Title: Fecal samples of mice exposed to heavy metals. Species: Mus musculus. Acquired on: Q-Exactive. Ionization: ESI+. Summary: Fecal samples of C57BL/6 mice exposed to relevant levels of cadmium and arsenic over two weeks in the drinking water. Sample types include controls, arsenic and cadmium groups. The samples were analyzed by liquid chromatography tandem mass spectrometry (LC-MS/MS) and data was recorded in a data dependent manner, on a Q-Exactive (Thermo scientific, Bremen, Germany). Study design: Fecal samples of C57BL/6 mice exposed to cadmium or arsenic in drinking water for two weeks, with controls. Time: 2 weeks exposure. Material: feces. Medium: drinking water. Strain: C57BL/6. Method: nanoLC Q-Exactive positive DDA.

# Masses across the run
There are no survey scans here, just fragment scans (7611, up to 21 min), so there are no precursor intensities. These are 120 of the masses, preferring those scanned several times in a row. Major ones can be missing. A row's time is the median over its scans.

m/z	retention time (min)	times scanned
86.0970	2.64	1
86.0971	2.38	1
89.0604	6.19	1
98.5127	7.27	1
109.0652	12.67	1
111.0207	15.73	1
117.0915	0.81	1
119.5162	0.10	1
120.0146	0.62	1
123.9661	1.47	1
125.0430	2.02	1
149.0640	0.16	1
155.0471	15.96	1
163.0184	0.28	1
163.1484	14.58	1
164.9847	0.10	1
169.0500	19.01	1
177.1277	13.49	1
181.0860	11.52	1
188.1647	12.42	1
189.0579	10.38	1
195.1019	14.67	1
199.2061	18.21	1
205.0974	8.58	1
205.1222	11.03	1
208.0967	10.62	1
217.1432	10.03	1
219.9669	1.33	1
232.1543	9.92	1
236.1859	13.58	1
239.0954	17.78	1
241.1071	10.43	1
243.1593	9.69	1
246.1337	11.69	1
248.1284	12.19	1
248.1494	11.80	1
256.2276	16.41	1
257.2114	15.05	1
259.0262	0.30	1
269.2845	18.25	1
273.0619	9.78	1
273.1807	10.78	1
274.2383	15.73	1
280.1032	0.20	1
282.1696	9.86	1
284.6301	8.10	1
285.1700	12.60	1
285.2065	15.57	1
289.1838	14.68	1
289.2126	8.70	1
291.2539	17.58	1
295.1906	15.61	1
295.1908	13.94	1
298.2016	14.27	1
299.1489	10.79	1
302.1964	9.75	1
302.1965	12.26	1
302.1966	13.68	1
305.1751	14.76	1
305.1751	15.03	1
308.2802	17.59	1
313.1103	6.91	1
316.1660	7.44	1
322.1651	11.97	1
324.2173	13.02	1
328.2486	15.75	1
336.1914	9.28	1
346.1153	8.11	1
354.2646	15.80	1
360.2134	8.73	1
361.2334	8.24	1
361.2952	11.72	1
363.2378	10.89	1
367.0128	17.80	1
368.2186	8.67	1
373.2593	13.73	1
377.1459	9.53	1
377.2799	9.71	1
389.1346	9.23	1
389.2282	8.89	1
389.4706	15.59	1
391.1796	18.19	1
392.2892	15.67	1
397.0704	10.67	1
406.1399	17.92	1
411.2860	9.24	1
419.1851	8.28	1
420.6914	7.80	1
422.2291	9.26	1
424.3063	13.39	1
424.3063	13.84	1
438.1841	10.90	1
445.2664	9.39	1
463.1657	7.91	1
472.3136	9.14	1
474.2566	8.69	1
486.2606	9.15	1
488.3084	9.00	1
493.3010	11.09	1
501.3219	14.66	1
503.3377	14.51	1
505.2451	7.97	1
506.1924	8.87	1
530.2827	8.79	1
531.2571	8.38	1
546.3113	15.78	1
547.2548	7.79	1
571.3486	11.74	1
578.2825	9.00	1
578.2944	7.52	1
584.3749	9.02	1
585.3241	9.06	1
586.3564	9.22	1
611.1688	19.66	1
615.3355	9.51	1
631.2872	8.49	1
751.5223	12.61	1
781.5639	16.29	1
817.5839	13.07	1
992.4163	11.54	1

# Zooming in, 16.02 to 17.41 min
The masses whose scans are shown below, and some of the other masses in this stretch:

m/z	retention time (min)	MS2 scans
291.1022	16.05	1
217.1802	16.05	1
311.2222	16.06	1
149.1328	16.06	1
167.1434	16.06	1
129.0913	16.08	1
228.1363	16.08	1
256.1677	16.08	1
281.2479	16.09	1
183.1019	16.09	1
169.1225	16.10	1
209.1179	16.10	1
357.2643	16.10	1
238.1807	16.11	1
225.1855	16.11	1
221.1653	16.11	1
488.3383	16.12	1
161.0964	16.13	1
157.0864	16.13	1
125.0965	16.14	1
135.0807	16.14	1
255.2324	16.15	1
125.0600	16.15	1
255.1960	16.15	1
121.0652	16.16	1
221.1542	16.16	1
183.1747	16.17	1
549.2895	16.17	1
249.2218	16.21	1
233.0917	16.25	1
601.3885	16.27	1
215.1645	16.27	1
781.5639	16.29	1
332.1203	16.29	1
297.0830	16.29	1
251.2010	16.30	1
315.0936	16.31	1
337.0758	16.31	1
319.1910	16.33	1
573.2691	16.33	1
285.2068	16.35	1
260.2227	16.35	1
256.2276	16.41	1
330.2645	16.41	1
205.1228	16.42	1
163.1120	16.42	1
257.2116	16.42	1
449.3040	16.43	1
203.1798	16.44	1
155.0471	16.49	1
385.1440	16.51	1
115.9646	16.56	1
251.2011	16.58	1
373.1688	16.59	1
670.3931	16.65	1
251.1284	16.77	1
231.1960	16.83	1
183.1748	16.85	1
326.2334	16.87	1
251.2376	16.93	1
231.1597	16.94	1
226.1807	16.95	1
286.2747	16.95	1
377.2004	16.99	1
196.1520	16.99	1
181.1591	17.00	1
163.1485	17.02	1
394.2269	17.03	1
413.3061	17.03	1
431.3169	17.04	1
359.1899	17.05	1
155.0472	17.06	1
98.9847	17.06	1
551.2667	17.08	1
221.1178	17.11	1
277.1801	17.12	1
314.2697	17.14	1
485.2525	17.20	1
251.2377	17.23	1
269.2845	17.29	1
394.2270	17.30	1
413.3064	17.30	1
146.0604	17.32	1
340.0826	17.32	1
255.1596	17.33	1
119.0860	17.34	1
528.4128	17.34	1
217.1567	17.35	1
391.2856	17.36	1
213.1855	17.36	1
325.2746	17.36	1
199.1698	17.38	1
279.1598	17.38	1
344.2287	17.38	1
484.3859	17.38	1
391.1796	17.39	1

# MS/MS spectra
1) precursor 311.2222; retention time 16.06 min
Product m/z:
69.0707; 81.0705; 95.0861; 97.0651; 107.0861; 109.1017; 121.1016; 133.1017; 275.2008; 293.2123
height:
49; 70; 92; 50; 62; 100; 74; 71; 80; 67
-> The ion is C18H31O4+. Estimated probability 1.00. Class: Fatty Acyls.
Peaks: 69.0707: C5H9+; 81.0705: C6H9+; 95.0861: C7H11+; 97.0651: C6H9O+; 107.0861: C8H11+; 109.1017: C8H13+; 121.1016: C9H13+; 133.1017: C10H13+; 275.2008: C18H27O2+; 293.2123: C18H29O3+

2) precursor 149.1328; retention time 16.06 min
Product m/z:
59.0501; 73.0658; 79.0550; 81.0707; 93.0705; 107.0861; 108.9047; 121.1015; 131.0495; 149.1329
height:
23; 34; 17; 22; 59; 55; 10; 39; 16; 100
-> The ion is C11H17+. Estimated probability 1.00.
Candidates for C11H18O [M+H-H2O]+, with the chance of each: Nopol, CC1(C)C2CC=C(CCO)C1C2: 8%; 3-[(1S)-4-methylcyclohex-3-en-1-yl]but-2-en-1-ol, CC1=CCC(C(C)=CCO)CC1: 5%; something else: 87%
Peaks: 79.0550: C6H7+; 81.0707: C6H9+; 93.0705: C7H9+; 107.0861: C8H11+; 121.1015: C9H13+; 149.1329: precursor

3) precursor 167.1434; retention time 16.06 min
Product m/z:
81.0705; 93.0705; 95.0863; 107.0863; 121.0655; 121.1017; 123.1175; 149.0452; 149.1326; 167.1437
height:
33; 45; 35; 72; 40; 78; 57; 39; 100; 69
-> The ion is C11H19O+. Estimated probability 1.00.
Peaks: 81.0705: C6H9+; 93.0705: C7H9+; 95.0863: C7H11+; 107.0863: C8H11+; 121.1017: C9H13+; 123.1175: C9H15+; 149.1326: C11H17+; 167.1437: precursor

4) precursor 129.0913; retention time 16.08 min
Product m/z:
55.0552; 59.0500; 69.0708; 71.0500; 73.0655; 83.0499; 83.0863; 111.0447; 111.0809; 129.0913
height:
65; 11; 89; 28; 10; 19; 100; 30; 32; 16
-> C7H13O2+; most likely C7H12O2 as [M+H]+. No structure assigned. Estimated probability 0.90.
Peaks: 55.0552: C4H7+; 59.0500: C3H7O+; 69.0708: C5H9+; 71.0500: C4H7O+; 73.0655: C4H9O+; 83.0499: C5H7O+; 83.0863: C6H11+; 111.0809: C7H11O+; 129.0913: precursor

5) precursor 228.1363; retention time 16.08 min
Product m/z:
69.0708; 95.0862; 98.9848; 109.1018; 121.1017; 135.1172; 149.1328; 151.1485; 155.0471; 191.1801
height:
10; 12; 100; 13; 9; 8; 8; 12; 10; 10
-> Low-mass fragments fit 151.1485 C11H19+, 149.1328 C11H17+, 135.1172 C10H15+, 121.1017 C9H13+, 109.1018 C8H13+, 95.0862 C7H11+, 69.0708 C5H9+. Candidate ion formulas, none certain: C8H23NO4P+ 0.32.

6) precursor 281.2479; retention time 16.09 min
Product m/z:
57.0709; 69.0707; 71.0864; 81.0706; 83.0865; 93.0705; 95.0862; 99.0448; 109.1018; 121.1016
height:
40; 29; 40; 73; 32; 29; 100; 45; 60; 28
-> The ion is C18H33O2+. Estimated probability 1.00.
Candidates for C18H32O2 [M+H]+, with the chance of each: octadec-9-ene-2,5-dione, CCCCCCCCC=CCCCC(=O)CCC(C)=O: 6%; something else: 94%
Peaks: 57.0709: C4H9+; 69.0707: C5H9+; 71.0864: C5H11+; 81.0706: C6H9+; 83.0865: C6H11+; 93.0705: C7H9+; 95.0862: C7H11+; 99.0448: C5H7O2+; 109.1018: C8H13+; 121.1016: C9H13+

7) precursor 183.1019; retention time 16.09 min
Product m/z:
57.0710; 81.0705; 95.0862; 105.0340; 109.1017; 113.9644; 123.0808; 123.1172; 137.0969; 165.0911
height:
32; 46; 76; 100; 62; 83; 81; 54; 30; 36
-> C10H15O3+; most likely C10H14O3 as [M+H]+. No structure assigned. Estimated probability 0.97.
Peaks: 57.0710: C4H9+; 81.0705: C6H9+; 95.0862: C7H11+; 105.0340: C7H5O+; 109.1017: C8H13+; 123.0808: C8H11O+; 137.0969: C9H13O+; 165.0911: C10H13O2+

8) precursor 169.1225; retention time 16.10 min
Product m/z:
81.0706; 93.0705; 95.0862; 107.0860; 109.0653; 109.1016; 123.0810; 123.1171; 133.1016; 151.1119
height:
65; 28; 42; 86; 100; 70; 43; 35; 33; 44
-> The ion is C10H17O2+. Estimated probability 1.00.
Peaks: 81.0706: C6H9+; 93.0705: C7H9+; 95.0862: C7H11+; 107.0860: C8H11+; 109.0653: C7H9O+; 109.1016: C8H13+; 123.0810: C8H11O+; 123.1171: C9H15+; 133.1016: C10H13+; 151.1119: C10H15O+

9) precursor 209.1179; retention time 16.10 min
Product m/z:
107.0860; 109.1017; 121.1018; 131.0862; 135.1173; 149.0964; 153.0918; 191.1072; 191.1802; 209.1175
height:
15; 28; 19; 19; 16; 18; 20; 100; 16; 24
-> The ion is C12H17O3+. Estimated probability 1.00.
Peaks: 107.0860: C8H11+; 109.1017: C8H13+; 121.1018: C9H13+; 131.0862: C10H11+; 135.1173: C10H15+; 149.0964: C10H13O+; 153.0918: C9H13O2+; 191.1072: C12H15O2+; 209.1175: precursor

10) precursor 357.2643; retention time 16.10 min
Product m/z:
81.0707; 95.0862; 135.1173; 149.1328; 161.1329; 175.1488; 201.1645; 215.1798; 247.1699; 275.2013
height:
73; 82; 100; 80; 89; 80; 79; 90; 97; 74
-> The ion is C20H37O5+. This ion alone may not settle the call. Estimated probability 0.94.
Peaks: 81.0707: C6H9+; 95.0862: C7H11+; 135.1173: C10H15+; 149.1328: C11H17+; 161.1329: C12H17+; 175.1488: C13H19+; 275.2013: C18H27O2+

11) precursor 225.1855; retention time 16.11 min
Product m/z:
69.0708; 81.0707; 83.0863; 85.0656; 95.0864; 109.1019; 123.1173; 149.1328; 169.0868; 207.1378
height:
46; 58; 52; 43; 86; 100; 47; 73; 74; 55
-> The ion is C14H25O2+. Estimated probability 1.00.
Peaks: 69.0708: C5H9+; 81.0707: C6H9+; 83.0863: C6H11+; 85.0656: C5H9O+; 95.0864: C7H11+; 109.1019: C8H13+; 123.1173: C9H15+; 149.1328: C11H17+

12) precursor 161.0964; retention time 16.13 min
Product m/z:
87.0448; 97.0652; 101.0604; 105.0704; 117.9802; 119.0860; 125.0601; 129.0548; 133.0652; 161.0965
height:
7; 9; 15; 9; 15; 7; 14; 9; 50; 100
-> The ion is C11H13O+. Estimated probability 0.99.
Candidates for C11H14O2 [M+H-H2O]+, with the chance of each: 3-(4-ethylphenyl)propanoic Acid, CCc1ccc(CCC(=O)O)cc1: 11%; Ethyl 3-phenylpropionate, CCOC(=O)CCc1ccccc1: 4%; something else: 85%
Peaks: 97.0652: C6H9O+; 105.0704: C8H9+; 119.0860: C9H11+; 133.0652: C9H9O+; 161.0965: precursor

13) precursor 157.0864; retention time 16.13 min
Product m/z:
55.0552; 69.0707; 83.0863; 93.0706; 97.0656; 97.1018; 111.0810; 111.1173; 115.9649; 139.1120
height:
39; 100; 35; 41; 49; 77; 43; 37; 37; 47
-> The ion is C8H13O3+. Estimated probability 0.99.
Peaks: 55.0552: C4H7+; 69.0707: C5H9+; 83.0863: C6H11+; 93.0706: C7H9+; 97.0656: C6H9O+; 111.0810: C7H11O+

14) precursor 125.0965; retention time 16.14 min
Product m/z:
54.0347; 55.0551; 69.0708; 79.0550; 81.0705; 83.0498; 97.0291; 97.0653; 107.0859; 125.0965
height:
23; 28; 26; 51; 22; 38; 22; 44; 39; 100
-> The ion is C8H13O+. Estimated probability 0.99.
Peaks: 55.0551: C4H7+; 69.0708: C5H9+; 79.0550: C6H7+; 81.0705: C6H9+; 83.0498: C5H7O+; 97.0653: C6H9O+; 107.0859: C8H11+; 125.0965: precursor

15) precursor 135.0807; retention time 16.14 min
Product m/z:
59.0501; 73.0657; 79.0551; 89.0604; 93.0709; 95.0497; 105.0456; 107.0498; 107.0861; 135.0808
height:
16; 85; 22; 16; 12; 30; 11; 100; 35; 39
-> The ion is C9H11O+. Estimated probability 1.00.
Peaks: 59.0501: C3H7O+; 79.0551: C6H7+; 93.0709: C7H9+; 95.0497: C6H7O+; 107.0498: C7H7O+; 107.0861: C8H11+; 135.0808: precursor

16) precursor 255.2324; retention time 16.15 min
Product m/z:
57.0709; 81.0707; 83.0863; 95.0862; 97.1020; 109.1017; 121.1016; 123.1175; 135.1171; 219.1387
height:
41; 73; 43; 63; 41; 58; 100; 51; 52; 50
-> The ion is C16H31O2+. Estimated probability 1.00.
Peaks: 57.0709: C4H9+; 81.0707: C6H9+; 83.0863: C6H11+; 95.0862: C7H11+; 97.1020: C7H13+; 109.1017: C8H13+; 121.1016: C9H13+; 123.1175: C9H15+; 135.1171: C10H15+

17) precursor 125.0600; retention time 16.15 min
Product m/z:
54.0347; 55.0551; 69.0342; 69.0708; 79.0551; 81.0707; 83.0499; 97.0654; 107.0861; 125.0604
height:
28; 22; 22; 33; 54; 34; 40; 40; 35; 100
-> The ion is C7H9O2+. Estimated probability 1.00.
Peaks: 55.0551: C4H7+; 69.0342: C4H5O+; 69.0708: C5H9+; 79.0551: C6H7+; 81.0707: C6H9+; 83.0499: C5H7O+; 97.0654: C6H9O+; 125.0604: precursor

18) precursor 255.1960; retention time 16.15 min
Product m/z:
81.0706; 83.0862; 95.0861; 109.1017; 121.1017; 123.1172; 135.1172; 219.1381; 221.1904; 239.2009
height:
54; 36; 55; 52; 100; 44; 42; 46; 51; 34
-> C15H27O3+; most likely C15H26O3 as [M+H]+. No structure assigned. Estimated probability 0.90.
Peaks: 81.0706: C6H9+; 83.0862: C6H11+; 95.0861: C7H11+; 109.1017: C8H13+; 121.1017: C9H13+; 123.1172: C9H15+; 135.1172: C10H15+

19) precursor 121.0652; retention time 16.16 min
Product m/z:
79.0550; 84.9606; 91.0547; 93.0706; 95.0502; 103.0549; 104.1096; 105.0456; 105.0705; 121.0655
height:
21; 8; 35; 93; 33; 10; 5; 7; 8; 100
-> The ion is C8H9O+. Estimated probability 1.00.
Peaks: 79.0550: C6H7+; 91.0547: C7H7+; 93.0706: C7H9+; 95.0502: C6H7O+; 103.0549: C8H7+; 121.0655: precursor

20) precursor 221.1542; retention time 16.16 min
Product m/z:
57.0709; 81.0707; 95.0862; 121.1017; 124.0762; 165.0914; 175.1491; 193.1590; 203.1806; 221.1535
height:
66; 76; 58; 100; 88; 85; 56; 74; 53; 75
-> The ion is C14H21O2+. Estimated probability 1.00.
Peaks: 57.0709: C4H9+; 81.0707: C6H9+; 95.0862: C7H11+; 121.1017: C9H13+; 165.0914: C10H13O2+; 175.1491: C13H19+; 193.1590: C13H21O+; 221.1535: precursor

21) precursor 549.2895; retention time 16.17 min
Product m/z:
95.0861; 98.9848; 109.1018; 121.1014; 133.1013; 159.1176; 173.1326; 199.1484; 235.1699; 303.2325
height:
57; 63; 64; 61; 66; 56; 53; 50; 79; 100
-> Low-mass fragments fit 173.1326 C13H17+, 159.1176 C12H15+, 133.1013 C10H13+, 121.1014 C9H13+, 109.1018 C8H13+, 95.0861 C7H11+. Candidate ion formulas, none certain: C26H45O12+ 0.46; C30H45O7S+ 0.24.

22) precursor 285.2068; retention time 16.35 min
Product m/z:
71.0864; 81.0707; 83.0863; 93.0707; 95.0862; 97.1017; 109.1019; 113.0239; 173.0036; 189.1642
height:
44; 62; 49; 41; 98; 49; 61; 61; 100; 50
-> The ion is C16H29O4+. Estimated probability 0.97.
Peaks: 71.0864: C5H11+; 81.0707: C6H9+; 83.0863: C6H11+; 93.0707: C7H9+; 95.0862: C7H11+; 97.1017: C7H13+; 109.1019: C8H13+; 113.0239: C5H5O3+; 189.1642: C14H21+

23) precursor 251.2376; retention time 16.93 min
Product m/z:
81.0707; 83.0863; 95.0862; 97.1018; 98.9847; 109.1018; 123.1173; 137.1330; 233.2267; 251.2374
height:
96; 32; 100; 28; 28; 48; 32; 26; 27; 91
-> The ion is C17H31O+. Estimated probability 1.00.
Peaks: 81.0707: C6H9+; 83.0863: C6H11+; 95.0862: C7H11+; 97.1018: C7H13+; 109.1018: C8H13+; 123.1173: C9H15+; 137.1330: C10H17+; 233.2267: C17H29+; 251.2374: precursor

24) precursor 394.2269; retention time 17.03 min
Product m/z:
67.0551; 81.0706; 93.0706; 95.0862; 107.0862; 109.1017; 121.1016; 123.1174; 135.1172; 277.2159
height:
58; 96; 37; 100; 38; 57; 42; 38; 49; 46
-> C18H36NO6S+; most likely C18H32O6S as [M+NH4]+. No structure assigned. Estimated probability 0.90. Class: Fatty Acyls.
Peaks: 67.0551: C5H7+; 81.0706: C6H9+; 93.0706: C7H9+; 95.0862: C7H11+; 107.0862: C8H11+; 109.1017: C8H13+; 121.1016: C9H13+; 123.1174: C9H15+; 135.1172: C10H15+

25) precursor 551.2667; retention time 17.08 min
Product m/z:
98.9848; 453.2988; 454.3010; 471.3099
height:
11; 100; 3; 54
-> C27H44NaO8S+; most likely C27H44O8S as [M+Na]+. No structure assigned. Estimated probability 0.89. Class: Steroids and steroid derivatives.
Peaks: 453.2988: C27H42NaO4+; 471.3099: C27H44NaO5+

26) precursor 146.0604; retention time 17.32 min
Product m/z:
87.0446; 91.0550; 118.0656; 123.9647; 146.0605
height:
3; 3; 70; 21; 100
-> The ion is C9H8NO+. Estimated probability 1.00.
Peaks: 91.0550: C7H7+; 118.0656: C8H8N+; 146.0605: precursor

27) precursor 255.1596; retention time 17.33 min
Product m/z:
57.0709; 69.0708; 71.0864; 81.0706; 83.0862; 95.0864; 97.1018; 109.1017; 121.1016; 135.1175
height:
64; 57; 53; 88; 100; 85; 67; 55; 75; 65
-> Level 3: related to the [M+H-H2O]+ ion of Dodecanedioic acid, O=C(O)CCCCCCCCCCC(=O)O, with +C2H2O (+42.0106 Da). That gives C14H23O4+. The scaffold is a hypothesis.
Peaks: 57.0709: C4H9+; 69.0708: C5H9+; 71.0864: C5H11+; 81.0706: C6H9+; 83.0862: C6H11+; 95.0864: C7H11+; 97.1018: C7H13+; 109.1017: C8H13+; 121.1016: C9H13+; 135.1175: C10H15+

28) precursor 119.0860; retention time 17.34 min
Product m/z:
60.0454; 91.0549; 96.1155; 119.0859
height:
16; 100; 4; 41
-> The ion is C9H11+. Estimated probability 0.97.
Peaks: 91.0549: C7H7+; 119.0859: precursor

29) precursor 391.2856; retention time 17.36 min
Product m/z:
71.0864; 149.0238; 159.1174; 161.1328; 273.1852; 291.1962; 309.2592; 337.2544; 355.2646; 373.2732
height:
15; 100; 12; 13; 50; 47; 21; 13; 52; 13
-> The ion is C24H39O4+. Estimated probability 1.00. Class: Steroids and steroid derivatives.
Peaks: 71.0864: C5H11+; 149.0238: C8H5O3+; 159.1174: C12H15+; 161.1328: C12H17+; 273.1852: C18H25O2+; 291.1962: C18H27O3+; 309.2592: C23H33+; 337.2544: C24H33O+; 355.2646: C24H35O2+

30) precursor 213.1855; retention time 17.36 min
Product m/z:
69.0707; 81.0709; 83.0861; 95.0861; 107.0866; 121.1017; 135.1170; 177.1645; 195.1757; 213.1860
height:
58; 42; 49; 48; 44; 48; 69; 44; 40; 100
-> The ion is C13H25O2+. Estimated probability 1.00.
Candidates, with the chance of each: 13-Hydroxytridecanoic acid, O=C(O)CCCCCCCCCCCCO as [M+H-H2O]+: 4%; delta-Tridecalactone, CCCCCCCCC1CCCC(=O)O1 as [M+H]+: 4%; 8-hydroxytridecanoic acid, CCCCCC(O)CCCCCCC(=O)O as [M+H-H2O]+: 3%; something else: 89%
Peaks: 69.0707: C5H9+; 81.0709: C6H9+; 83.0861: C6H11+; 95.0861: C7H11+; 107.0866: C8H11+; 135.1170: C10H15+; 177.1645: C13H21+; 195.1757: C13H23O+; 213.1860: precursor

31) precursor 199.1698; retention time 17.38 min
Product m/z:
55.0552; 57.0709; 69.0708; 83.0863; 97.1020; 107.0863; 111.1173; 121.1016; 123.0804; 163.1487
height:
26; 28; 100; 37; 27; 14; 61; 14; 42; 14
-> The ion is C12H23O2+. Estimated probability 1.00.
Peaks: 55.0552: C4H7+; 57.0709: C4H9+; 69.0708: C5H9+; 83.0863: C6H11+; 97.1020: C7H13+; 107.0863: C8H11+; 111.1173: C8H15+; 121.1016: C9H13+; 163.1487: C12H19+

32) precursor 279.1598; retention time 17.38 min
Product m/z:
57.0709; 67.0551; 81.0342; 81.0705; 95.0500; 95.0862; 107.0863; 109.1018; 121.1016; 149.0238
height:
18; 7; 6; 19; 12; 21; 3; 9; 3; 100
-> [M+H]+ of C16H22O4. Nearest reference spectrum Dibutyl phthalate, C(CCC)OC(=O)c1ccccc1C(=O)OCCCC; the fit is partial, so an isomer is as likely. Could also be Diisobutyl phthalate (CC(C)COC(=O)c1ccccc1C(=O)OCC(C)C). Class: Benzenoids > Benzene and substituted derivatives.
Peaks: 57.0709: C4H9+; 67.0551: C5H7+; 81.0705: C6H9+; 95.0862: C7H11+; 109.1018: C8H13+; 121.1016: C9H13+; 149.0238: C8H5O3+

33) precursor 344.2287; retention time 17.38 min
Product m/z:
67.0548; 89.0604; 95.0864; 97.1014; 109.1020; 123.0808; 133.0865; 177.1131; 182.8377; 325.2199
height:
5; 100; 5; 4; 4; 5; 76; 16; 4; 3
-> C14H30O8, seen as [M+NH4]+; assigned to heptaethylene glycol, OCCOCCOCCOCCOCCOCCOCCO. Estimated probability 0.92. Class: Organooxygen compounds.
Candidates for C14H30O8 [M+NH4]+, with the chance of each: heptaethylene glycol, OCCOCCOCCOCCOCCOCCOCCO: 92%; something else: 8%
Peaks: 67.0548: C5H7+; 89.0604: C4H9O2+ (*CCOCCO); 95.0864: C7H11+; 97.1014: C7H13+; 109.1020: C8H13+; 123.0808: C8H11O+; 133.0865: C6H13O3+ (*CCOCCOCCO); 177.1131: C8H17O4+ (*CCOCCOCCOCCO)

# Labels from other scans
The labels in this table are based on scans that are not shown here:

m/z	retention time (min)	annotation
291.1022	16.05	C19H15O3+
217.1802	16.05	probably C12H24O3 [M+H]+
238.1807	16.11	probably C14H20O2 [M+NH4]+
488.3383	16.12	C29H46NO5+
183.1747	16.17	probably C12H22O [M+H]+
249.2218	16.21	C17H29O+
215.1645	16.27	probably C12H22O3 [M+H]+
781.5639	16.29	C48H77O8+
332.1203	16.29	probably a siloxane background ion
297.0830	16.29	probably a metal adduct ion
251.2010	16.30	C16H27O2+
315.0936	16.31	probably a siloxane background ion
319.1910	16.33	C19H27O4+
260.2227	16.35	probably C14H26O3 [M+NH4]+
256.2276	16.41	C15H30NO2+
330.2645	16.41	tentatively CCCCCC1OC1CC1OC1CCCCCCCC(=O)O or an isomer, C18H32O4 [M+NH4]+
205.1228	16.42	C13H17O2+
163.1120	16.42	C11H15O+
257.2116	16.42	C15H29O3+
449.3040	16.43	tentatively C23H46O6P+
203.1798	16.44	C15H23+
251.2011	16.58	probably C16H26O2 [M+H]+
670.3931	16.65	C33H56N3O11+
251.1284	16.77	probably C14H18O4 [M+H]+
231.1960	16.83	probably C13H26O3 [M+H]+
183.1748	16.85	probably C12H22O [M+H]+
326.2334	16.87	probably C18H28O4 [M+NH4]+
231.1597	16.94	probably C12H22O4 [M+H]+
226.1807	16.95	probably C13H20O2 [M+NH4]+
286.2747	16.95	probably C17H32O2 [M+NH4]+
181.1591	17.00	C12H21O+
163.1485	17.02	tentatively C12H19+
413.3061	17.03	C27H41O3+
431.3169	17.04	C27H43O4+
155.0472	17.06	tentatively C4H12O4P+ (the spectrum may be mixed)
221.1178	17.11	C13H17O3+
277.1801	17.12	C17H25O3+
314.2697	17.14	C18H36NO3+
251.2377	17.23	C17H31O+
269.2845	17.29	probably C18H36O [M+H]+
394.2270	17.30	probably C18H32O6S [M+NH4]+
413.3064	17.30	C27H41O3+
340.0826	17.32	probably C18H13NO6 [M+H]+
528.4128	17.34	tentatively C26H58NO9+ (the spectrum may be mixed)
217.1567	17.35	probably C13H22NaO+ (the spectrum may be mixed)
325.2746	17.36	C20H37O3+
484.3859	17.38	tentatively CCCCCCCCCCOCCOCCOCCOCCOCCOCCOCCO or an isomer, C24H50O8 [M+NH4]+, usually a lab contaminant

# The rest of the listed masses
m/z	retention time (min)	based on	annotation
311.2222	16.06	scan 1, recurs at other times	C18H31O4+ (perhaps background, or a peak's tail)
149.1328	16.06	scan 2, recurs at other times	C11H17+ (perhaps background, or a peak's tail)
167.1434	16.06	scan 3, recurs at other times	C11H19O+ (perhaps background, or a peak's tail)
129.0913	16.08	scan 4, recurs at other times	probably C7H12O2 [M+H]+ (perhaps background, or a peak's tail)
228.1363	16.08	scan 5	unassigned
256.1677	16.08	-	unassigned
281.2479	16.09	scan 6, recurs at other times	C18H33O2+ (perhaps background, or a peak's tail)
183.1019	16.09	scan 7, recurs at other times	probably C10H14O3 [M+H]+ (perhaps background, or a peak's tail)
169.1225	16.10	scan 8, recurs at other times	C10H17O2+ (perhaps background, or a peak's tail)
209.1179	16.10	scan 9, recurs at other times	C12H17O3+ (perhaps background, or a peak's tail)
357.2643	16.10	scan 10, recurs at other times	probably C20H37O5+ (perhaps background, or a peak's tail)
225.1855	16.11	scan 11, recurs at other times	C14H25O2+ (perhaps background, or a peak's tail)
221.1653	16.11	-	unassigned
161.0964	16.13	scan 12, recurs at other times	C11H13O+ (perhaps background, or a peak's tail)
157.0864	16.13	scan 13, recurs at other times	C8H13O3+ (perhaps background, or a peak's tail)
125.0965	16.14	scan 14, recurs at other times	C8H13O+ (perhaps background, or a peak's tail)
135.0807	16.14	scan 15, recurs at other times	C9H11O+ (perhaps background, or a peak's tail)
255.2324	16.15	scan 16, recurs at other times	C16H31O2+ (perhaps background, or a peak's tail)
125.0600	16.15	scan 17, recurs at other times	C7H9O2+ (perhaps background, or a peak's tail)
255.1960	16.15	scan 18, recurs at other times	probably C15H26O3 [M+H]+ (perhaps background, or a peak's tail)
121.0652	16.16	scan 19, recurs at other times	C8H9O+ (perhaps background, or a peak's tail)
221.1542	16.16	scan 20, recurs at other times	C14H21O2+ (perhaps background, or a peak's tail)
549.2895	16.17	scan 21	unassigned
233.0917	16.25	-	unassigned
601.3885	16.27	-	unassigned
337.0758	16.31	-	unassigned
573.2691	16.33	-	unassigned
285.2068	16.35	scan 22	C16H29O4+
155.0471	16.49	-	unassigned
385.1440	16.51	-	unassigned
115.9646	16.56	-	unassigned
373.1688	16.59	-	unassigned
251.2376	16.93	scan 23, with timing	probably [M+H-H2O]+ of the molecule that gives 286.2747 (C17H32O2)
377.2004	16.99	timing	probably [M+H]+ of the molecule that gives 394.2269 (C18H32O6S)
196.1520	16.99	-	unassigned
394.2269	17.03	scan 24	probably C18H32O6S [M+NH4]+
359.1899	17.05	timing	probably [M+H-H2O]+ of the molecule that gives 394.2269 (C18H32O6S)
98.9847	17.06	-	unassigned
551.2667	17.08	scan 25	probably C27H44O8S [M+Na]+
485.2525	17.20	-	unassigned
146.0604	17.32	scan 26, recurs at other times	C9H8NO+ (perhaps background, or a peak's tail)
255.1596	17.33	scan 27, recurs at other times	C14H23O4+ (perhaps background, or a peak's tail)
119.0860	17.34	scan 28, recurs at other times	C9H11+ (perhaps background, or a peak's tail)
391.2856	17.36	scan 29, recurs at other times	C24H39O4+ (perhaps background, or a peak's tail)
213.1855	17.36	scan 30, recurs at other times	C13H25O2+ (perhaps background, or a peak's tail)
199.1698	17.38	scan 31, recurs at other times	C12H23O2+ (perhaps background, or a peak's tail)
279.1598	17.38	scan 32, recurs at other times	tentatively Dibutyl phthalate or an isomer, C16H22O4 [M+H]+, usually a lab contaminant (perhaps background, or a peak's tail)
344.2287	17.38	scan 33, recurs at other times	heptaethylene glycol, C14H30O8 [M+NH4]+, usually a lab contaminant (perhaps background, or a peak's tail)
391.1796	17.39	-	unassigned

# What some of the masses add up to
- At 16.95 min, 2 masses probably come from one molecule, C17H32O2: 286.2747 [M+NH4]+ and 251.2376 [M+H-H2O]+.
- At 17.03 min, 3 masses probably come from one molecule, C18H32O6S: 394.2269 [M+NH4]+, 377.2004 [M+H]+ and 359.1899 [M+H-H2O]+.